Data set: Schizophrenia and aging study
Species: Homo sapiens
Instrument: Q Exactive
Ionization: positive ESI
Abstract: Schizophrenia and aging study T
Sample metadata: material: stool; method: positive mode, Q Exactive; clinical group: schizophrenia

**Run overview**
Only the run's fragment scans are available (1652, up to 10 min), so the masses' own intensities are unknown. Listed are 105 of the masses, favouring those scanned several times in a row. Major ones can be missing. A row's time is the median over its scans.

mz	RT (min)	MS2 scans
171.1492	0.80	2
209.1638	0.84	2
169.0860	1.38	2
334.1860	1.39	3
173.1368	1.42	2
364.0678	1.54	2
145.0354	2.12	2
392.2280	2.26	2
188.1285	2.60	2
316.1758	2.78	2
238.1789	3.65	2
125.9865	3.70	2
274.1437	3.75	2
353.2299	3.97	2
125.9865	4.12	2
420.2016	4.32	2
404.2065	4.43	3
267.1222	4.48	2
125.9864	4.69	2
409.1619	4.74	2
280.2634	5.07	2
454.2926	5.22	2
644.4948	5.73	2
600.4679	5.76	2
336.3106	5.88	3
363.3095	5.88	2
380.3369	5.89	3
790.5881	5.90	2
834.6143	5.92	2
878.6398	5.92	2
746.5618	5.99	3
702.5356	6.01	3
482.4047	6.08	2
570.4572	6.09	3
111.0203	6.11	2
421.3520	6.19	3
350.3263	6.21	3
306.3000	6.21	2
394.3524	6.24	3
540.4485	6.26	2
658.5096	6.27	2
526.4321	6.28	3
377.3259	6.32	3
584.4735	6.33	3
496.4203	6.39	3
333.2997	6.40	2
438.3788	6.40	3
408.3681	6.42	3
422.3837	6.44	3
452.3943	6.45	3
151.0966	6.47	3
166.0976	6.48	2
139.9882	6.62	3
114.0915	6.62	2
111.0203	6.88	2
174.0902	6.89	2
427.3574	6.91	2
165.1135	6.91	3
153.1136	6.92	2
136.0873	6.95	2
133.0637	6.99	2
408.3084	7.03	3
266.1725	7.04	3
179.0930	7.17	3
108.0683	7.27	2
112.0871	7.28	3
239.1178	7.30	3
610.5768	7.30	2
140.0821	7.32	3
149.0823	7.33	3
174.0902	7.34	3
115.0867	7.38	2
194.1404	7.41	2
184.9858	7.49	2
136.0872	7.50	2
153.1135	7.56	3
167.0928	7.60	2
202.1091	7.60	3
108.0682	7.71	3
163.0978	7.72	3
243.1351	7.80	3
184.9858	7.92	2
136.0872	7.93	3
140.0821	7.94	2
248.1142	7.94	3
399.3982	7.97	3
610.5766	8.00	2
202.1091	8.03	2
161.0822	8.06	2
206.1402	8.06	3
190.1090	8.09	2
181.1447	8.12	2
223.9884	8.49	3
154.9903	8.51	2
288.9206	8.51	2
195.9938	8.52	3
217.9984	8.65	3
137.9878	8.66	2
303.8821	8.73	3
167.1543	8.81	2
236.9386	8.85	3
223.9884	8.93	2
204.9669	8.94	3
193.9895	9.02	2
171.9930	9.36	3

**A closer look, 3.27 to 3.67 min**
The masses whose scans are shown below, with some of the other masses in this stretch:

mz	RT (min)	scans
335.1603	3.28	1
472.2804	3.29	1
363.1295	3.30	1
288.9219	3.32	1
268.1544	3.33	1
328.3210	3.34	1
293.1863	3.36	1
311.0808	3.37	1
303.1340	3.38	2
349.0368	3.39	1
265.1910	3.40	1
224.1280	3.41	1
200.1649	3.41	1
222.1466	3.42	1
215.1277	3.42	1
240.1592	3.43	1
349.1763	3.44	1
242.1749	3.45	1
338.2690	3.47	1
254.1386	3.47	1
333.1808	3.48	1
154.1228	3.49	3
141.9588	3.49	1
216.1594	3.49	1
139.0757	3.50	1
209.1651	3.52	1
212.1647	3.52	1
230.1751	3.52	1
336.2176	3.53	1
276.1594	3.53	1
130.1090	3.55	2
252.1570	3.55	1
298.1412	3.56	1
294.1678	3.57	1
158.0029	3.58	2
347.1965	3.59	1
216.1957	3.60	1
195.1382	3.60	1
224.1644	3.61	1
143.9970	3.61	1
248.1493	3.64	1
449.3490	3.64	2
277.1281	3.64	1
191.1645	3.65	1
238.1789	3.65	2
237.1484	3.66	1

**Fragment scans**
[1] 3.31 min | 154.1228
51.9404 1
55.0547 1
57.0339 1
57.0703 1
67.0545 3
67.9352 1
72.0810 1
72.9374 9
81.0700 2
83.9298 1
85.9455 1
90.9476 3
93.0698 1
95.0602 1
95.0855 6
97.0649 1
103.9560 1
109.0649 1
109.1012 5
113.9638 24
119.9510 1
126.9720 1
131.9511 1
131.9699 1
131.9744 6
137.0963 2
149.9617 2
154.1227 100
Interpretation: Reads as inorganic or metal-containing ion. (p = 0.80)

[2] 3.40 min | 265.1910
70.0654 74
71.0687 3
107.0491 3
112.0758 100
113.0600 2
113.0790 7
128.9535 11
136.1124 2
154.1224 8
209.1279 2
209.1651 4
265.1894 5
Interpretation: The ion is C15H25N2O2+. (p = 0.95).
Peak formulas, by exact mass:
- 70.0654 C4H8N+
- 112.0758 C6H10NO+
- 154.1224 C9H16NO+
- 265.1894 C15H25N2O2+ (precursor)

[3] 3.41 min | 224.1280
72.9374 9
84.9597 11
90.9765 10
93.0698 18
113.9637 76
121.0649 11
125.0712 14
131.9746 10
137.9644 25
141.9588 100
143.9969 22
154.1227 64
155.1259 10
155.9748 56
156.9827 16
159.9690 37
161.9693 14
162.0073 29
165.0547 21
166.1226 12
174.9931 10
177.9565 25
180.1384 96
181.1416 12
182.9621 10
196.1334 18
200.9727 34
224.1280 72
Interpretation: Ion formula probably C12H18NO3+. May be an in-source fragment. Some main peaks are unassigned, so the spectrum may be mixed.

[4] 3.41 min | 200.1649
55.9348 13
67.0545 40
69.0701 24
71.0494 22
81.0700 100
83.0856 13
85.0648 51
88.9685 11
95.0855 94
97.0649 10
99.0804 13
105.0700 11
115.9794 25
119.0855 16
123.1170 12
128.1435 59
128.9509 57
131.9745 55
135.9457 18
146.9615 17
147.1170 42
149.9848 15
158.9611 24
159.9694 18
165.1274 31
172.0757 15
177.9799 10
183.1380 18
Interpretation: The ion is C11H22NO2+. (p = 0.96).
Peak formulas, by exact mass:
- 67.0545 C5H7+
- 69.0701 C5H9+
- 71.0494 C4H7O+
- 81.0700 C6H9+
- 83.0856 C6H11+
- 85.0648 C5H9O+
- 95.0855 C7H11+
- 97.0649 C6H9O+
- 99.0804 C6H11O+
- 105.0700 C8H9+
- 119.0855 C9H11+
- 123.1170 C9H15+ (C2H7NO2 lost)
- 147.1170 C11H15+ (2 H2O + NH3 lost)
- 165.1274 C11H17O+ (H2O + NH3 lost)
- 183.1380 C11H19O2+ (NH3 lost)

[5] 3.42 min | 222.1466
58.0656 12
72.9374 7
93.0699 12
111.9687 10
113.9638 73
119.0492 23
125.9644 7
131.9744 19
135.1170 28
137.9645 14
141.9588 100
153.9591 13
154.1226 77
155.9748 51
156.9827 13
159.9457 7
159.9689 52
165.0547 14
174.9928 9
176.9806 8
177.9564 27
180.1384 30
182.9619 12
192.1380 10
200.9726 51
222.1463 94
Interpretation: The ion is C11H21NNaO2+. Another ion of the same compound would help confirm this. Some main peaks are unassigned, so the spectrum may be mixed.

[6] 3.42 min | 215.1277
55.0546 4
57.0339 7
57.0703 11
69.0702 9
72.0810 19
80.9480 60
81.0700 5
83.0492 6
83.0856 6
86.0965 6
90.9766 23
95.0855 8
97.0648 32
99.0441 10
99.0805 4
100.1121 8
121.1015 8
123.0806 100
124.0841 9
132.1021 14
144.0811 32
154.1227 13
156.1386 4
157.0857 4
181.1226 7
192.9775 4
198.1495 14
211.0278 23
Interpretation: Ion C11H19O4+, likely [M+H]+ of C11H18O4; structure open. Some main peaks are unassigned, so the spectrum may be mixed.

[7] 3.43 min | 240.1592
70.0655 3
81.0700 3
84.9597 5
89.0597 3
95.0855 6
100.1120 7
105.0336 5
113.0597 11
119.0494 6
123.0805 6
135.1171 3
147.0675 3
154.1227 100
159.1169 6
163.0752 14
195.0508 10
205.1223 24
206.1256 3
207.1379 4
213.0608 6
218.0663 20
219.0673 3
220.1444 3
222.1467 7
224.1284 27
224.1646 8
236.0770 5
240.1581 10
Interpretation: The ion is C13H22NO3+. (p = 1.00).
Peak formulas, by exact mass:
- 95.0855 C7H11+
- 100.1120 C6H14N+
- 105.0336 C7H5O+
- 113.0597 C6H9O2+
- 119.0494 C8H7O+
- 123.0805 C8H11O+
- 154.1227 C9H16NO+ (C4H6O2 lost)
- 159.1169 C12H15+
- 163.0752 C10H11O2+
- 205.1223 C13H17O2+ (H2O + NH3 lost)
- 224.1284 C12H18NO3+ (CH4 lost)
- 240.1581 C13H22NO3+ (precursor)

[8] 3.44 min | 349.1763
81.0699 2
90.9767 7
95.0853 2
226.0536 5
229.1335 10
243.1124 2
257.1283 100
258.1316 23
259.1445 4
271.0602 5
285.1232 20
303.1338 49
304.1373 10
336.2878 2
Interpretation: Ion C18H25N2O5+, likely [M+H]+ of C18H24N2O5; structure open. (p = 0.72).
Peak formulas, by exact mass:
- 229.1335 C14H17N2O+
- 257.1283 C15H17N2O2+ (C3H8O3 lost)
- 259.1445 C15H19N2O2+ (C3H6O3 lost)
- 285.1232 C16H17N2O3+
- 303.1338 C16H19N2O4+ (C2H6O lost)

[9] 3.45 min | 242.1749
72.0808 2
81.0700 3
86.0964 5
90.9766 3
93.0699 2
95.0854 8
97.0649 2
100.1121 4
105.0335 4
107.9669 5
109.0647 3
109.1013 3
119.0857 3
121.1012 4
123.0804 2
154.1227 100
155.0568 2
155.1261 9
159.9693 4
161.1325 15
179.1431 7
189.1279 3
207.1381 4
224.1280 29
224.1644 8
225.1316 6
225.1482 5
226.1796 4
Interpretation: The ion is C13H24NO3+. (p = 0.99).
Peak formulas, by exact mass:
- 86.0964 C5H12N+
- 95.0854 C7H11+
- 100.1121 C6H14N+
- 105.0335 C7H5O+
- 121.1012 C9H13+
- 154.1227 C9H16NO+ (C4H8O2 lost)
- 161.1325 C12H17+
- 179.1431 C12H19O+ (CH5NO2 lost)
- 207.1381 C13H19O2+ (H2O + NH3 lost)
- 224.1644 C13H22NO2+ (H2O lost)
- 225.1482 C13H21O3+ (NH3 lost)

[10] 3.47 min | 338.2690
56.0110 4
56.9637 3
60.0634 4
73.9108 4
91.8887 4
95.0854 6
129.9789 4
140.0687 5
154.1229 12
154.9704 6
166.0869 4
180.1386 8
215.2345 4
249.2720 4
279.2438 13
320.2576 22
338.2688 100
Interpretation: Ion C20H36NO3+, likely [M+H]+ of C20H35NO3; structure open.

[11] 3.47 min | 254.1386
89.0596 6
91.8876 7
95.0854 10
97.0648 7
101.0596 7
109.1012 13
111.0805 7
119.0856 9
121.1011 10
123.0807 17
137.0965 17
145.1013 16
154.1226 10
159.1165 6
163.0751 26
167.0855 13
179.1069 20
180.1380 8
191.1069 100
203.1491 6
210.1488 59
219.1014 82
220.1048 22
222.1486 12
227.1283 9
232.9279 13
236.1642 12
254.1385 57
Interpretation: The ion is C13H20NO4+. A better scan would help confirm this. (p = 0.97).
Peak formulas, by exact mass:
- 89.0596 C4H9O2+
- 95.0854 C7H11+
- 97.0648 C6H9O+
- 101.0596 C5H9O2+
- 109.1012 C8H13+
- 111.0805 C7H11O+
- 119.0856 C9H11+
- 121.1011 C9H13+
- 123.0807 C8H11O+
- 137.0965 C9H13O+
- 145.1013 C11H13+
- 154.1226 C9H16NO+
- 159.1165 C12H15+ (CH5NO4 lost)
- 163.0751 C10H11O2+ (C3H9NO2 lost)
- 179.1069 C11H15O2+ (C2H5NO2 lost)
- 180.1380 C11H18NO+ (C2H2O3 lost)
- 191.1069 C12H15O2+ (CH5NO2 lost)
- 210.1488 C12H20NO2+ (CO2 lost)
- 219.1014 C13H15O3+ (H2O + NH3 lost)
- 227.1283 C12H19O4+ (HCN lost)
- 254.1385 C13H20NO4+ (precursor)

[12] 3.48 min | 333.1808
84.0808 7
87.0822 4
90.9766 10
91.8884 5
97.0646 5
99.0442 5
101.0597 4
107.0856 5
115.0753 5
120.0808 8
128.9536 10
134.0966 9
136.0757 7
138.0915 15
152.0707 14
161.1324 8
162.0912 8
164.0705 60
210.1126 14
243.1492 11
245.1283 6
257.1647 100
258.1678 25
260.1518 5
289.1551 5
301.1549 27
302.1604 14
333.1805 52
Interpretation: Ion C18H25N2O4+, likely [M+H]+ of C18H24N2O4; structure open. A better scan would help confirm this. (p = 0.91).
Peak formulas, by exact mass:
- 84.0808 C5H10N+
- 97.0646 C6H9O+
- 99.0442 C5H7O2+
- 101.0597 C5H9O2+
- 107.0856 C8H11+
- 115.0753 C6H11O2+
- 120.0808 C8H10N+
- 134.0966 C9H12N+
- 136.0757 C8H10NO+
- 138.0915 C8H12NO+
- 152.0707 C8H10NO2+
- 161.1324 C12H17+
- 162.0912 C10H12NO+
- 164.0705 C9H10NO2+
- 210.1126 C11H16NO3+
- 243.1492 C15H19N2O+ (C3H6O3 lost)
- 245.1283 C14H17N2O2+ (C4H8O2 lost)
- 257.1647 C16H21N2O+ (C2H4O3 lost)
- 289.1551 C16H21N2O3+ (C2H4O lost)
- 301.1549 C17H21N2O3+ (CH4O lost)
- 333.1805 C18H25N2O4+ (precursor)

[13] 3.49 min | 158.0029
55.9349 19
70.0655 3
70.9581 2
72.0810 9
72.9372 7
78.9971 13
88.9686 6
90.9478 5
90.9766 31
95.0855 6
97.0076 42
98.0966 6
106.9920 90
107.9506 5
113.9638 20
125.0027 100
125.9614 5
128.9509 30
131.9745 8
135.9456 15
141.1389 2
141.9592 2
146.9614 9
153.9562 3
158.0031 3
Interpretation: Not annotated.

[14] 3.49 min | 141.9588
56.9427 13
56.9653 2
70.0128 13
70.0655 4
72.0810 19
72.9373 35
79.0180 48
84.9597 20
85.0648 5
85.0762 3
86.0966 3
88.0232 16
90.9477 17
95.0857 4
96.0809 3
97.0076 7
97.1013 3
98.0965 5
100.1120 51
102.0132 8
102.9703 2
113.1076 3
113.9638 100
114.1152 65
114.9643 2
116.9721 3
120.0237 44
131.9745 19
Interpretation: Likely iron adduct ion: FeC3H4NO2+. (p = 0.97)

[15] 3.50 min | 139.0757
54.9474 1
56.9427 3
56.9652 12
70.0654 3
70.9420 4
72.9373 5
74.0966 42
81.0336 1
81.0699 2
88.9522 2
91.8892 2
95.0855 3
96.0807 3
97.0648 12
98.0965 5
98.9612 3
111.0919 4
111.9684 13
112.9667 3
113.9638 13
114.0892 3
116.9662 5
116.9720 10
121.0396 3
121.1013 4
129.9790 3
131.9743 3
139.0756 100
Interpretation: Ion formula probably C8H11O2+. The call may need more than this one scan.

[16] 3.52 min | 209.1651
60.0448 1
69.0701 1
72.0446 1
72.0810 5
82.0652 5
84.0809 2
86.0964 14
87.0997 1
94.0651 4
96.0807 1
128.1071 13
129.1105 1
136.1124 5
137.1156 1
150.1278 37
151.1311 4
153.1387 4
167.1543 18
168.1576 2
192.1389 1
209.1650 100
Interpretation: The ion is C12H21N2O+. (p = 0.97).
Peak formulas, by exact mass:
- 72.0810 C4H10N+
- 82.0652 C5H8N+
- 84.0809 C5H10N+
- 86.0964 C5H12N+
- 94.0651 C6H8N+
- 128.1071 C7H14NO+ (C5H7N lost)
- 136.1124 C9H14N+ (C3H7NO lost)
- 150.1278 C10H16N+ (C2H5NO lost)
- 153.1387 C9H17N2+ (C3H4O lost)
- 167.1543 C10H19N2+ (C2H2O lost)
- 209.1650 C12H21N2O+ (precursor)

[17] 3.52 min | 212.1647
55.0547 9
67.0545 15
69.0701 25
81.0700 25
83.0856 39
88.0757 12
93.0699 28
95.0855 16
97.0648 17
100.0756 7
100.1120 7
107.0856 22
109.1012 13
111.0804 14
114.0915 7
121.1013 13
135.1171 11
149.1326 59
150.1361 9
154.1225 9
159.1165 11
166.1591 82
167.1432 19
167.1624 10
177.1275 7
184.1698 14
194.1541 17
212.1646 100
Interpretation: Level 3: related to the [M+H-H2O]+ ion of Dodecanedioic acid, O=C(O)CCCCCCCCCCC(=O)O, with +HN -O (-0.9840 Da). 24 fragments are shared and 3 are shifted. Ion formula C12H22NO2+. The scaffold is a hypothesis.
Peak formulas, by exact mass:
- 55.0547 C4H7+
- 67.0545 C5H7+
- 69.0701 C5H9+
- 81.0700 C6H9+
- 83.0856 C6H11+
- 88.0757 C4H10NO+
- 93.0699 C7H9+
- 95.0855 C7H11+
- 97.0648 C6H9O+
- 107.0856 C8H11+
- 109.1012 C8H13+
- 111.0804 C7H11O+
- 114.0915 C6H12NO+ (C6H10O lost)
- 121.1013 C9H13+ (C3H9NO2 lost)
- 135.1171 C10H15+ (C2H7NO2 lost)
- 149.1326 C11H17+ (CH5NO2 lost)
- 159.1165 C12H15+ (2 H2O + NH3 lost)
- 166.1591 C11H20N+ (CH2O2 lost)
- 167.1432 C11H19O+ (CH3NO lost)
- 212.1646 C12H22NO2+ (precursor)

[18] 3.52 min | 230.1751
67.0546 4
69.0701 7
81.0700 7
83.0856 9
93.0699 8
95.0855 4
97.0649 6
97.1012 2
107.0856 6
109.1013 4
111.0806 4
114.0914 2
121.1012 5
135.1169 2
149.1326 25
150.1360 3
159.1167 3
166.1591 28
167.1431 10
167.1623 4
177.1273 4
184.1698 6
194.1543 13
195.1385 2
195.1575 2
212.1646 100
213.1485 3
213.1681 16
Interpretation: Level 3: related to the [M+H]+ ion of Dodecanedioic acid, O=C(O)CCCCCCCCCCC(=O)O, with +HN -O (-0.9840 Da). (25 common, 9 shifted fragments) Ion C12H24NO3+, neutral C12H23NO3. The link is tentative.
Peak formulas, by exact mass:
- 67.0546 C5H7+
- 69.0701 C5H9+
- 81.0700 C6H9+
- 83.0856 C6H11+
- 93.0699 C7H9+
- 95.0855 C7H11+
- 97.0649 C6H9O+
- 97.1012 C7H13+
- 107.0856 C8H11+
- 109.1013 C8H13+
- 111.0806 C7H11O+
- 114.0914 C6H12NO+
- 121.1012 C9H13+
- 135.1169 C10H15+
- 149.1326 C11H17+
- 159.1167 C12H15+
- 166.1591 C11H20N+ (CH2O2 + H2O lost)
- 167.1431 C11H19O+ (CH5NO2 lost)
- 177.1273 C12H17O+ (2 H2O + NH3 lost)
- 184.1698 C11H22NO+ (CH2O2 lost)
- 194.1543 C12H20NO+ (2 H2O lost)
- 195.1385 C12H19O2+ (H2O + NH3 lost)
- 212.1646 C12H22NO2+ (H2O lost)
- 213.1485 C12H21O3+ (NH3 lost)

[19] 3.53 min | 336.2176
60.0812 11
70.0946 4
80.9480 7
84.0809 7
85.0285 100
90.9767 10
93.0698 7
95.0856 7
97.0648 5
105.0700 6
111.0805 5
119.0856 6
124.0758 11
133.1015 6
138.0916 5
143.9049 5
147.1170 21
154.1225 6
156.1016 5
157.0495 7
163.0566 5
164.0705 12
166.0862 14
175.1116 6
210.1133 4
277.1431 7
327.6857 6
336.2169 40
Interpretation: The ion is C19H30NO4+. (p = 0.99).
Peak formulas, by exact mass:
- 60.0812 C3H10N+
- 84.0809 C5H10N+
- 85.0285 C4H5O2+
- 93.0698 C7H9+
- 95.0856 C7H11+
- 97.0648 C6H9O+
- 105.0700 C8H9+
- 111.0805 C7H11O+
- 119.0856 C9H11+
- 124.0758 C7H10NO+
- 133.1015 C10H13+
- 138.0916 C8H12NO+
- 147.1170 C11H15+
- 154.1225 C9H16NO+
- 156.1016 C8H14NO2+
- 157.0495 C7H9O4+
- 164.0705 C9H10NO2+
- 166.0862 C9H12NO2+
- 175.1116 C12H15O+
- 210.1133 C11H16NO3+
- 277.1431 C16H21O4+ (C3H9N lost)
- 336.2169 C19H30NO4+ (precursor)

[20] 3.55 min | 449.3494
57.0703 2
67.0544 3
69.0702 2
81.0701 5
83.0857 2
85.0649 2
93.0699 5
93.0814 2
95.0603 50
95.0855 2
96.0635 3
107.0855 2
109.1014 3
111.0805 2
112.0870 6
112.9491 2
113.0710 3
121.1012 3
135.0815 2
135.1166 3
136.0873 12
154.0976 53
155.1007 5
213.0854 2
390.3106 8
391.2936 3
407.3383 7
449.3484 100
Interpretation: Precursor loses C2H2O to 407.3383. Small ions: 154.0976 C7H12N3O+, 136.0873 C7H10N3+, 135.1166 C10H15+, 121.1012 C9H13+, 113.0710 C5H9N2O+, 112.0870 C5H10N3+, 109.1014 C8H13+, 95.0603 C5H7N2+, 93.0699 C7H9+, 81.0701 C6H9+, 67.0544 C5H7+.

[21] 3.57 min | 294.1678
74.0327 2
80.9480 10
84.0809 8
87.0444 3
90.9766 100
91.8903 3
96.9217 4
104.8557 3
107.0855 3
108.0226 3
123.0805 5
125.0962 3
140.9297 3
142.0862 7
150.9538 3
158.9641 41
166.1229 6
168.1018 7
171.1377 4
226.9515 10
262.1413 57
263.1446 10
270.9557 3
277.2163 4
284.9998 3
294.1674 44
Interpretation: Ion formula probably C14H25NNaO4+. Another ion of the same compound would help confirm this. Some main peaks are unassigned, so the spectrum may be mixed.

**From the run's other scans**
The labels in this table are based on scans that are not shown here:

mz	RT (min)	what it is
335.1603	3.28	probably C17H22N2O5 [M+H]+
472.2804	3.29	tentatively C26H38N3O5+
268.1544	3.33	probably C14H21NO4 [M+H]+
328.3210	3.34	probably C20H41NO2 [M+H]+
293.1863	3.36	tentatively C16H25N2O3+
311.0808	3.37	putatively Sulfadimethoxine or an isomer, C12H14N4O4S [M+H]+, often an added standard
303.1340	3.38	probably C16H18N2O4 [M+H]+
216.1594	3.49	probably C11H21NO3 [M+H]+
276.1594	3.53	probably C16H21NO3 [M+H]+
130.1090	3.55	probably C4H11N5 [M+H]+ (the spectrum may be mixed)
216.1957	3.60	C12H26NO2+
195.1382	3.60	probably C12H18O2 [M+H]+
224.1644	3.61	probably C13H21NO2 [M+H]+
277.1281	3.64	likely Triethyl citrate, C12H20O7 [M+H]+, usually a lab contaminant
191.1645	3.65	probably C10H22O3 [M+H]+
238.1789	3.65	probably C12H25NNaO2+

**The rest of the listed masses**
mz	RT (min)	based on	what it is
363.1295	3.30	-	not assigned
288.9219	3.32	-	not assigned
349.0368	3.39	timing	probably [M+K]+ of the molecule that gives 311.0808 (putatively Sulfadimethoxine or an isomer), often an added standard
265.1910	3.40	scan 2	C15H25N2O2+
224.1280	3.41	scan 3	tentatively C12H18NO3+ (the spectrum may be mixed)
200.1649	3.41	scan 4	C11H22NO2+
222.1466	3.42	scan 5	probably C11H21NNaO2+ (the spectrum may be mixed)
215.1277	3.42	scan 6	probably C11H18O4 [M+H]+ (the spectrum may be mixed)
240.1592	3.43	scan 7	C13H22NO3+
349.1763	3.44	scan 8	probably C18H24N2O5 [M+H]+
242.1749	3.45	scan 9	C13H24NO3+
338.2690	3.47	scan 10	probably C20H35NO3 [M+H]+
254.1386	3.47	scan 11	probably C13H20NO4+
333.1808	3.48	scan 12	probably C18H24N2O4 [M+H]+
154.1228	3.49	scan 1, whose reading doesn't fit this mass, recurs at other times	not assigned (perhaps background, or a peak's tail)
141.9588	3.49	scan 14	probably an iron adduct ion
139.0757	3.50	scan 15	tentatively C8H11O2+
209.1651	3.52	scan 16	C12H21N2O+
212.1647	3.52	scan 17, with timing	probably [M+H-H2O]+ of the molecule that gives 230.1751 (C12H23NO3)
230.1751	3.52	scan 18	probably C12H23NO3 [M+H]+
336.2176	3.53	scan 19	C19H30NO4+
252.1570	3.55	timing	probably [M+Na]+ of the molecule that gives 230.1751 (C12H23NO3)
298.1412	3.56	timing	probably [M+Na]+ of the molecule that gives 276.1594 (C16H21NO3)
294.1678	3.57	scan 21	tentatively C14H25NNaO4+ (the spectrum may be mixed)
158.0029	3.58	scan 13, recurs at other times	not assigned (perhaps background, or a peak's tail)
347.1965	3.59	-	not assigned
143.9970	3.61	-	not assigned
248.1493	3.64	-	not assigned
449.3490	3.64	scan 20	not assigned
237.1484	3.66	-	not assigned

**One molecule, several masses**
- At 3.37 min, 2 masses probably come from one molecule, putatively Sulfadimethoxine or an isomer (C12H14N4O4S), often an added standard: 311.0808 [M+H]+ and 349.0368 [M+K]+.
- At 3.52 min, 3 masses probably come from one molecule, C12H23NO3: 230.1751 [M+H]+, 252.1570 [M+Na]+ and 212.1647 [M+H-H2O]+.
- At 3.53 min, 2 masses probably come from one molecule, C16H21NO3: 276.1594 [M+H]+ and 298.1412 [M+Na]+.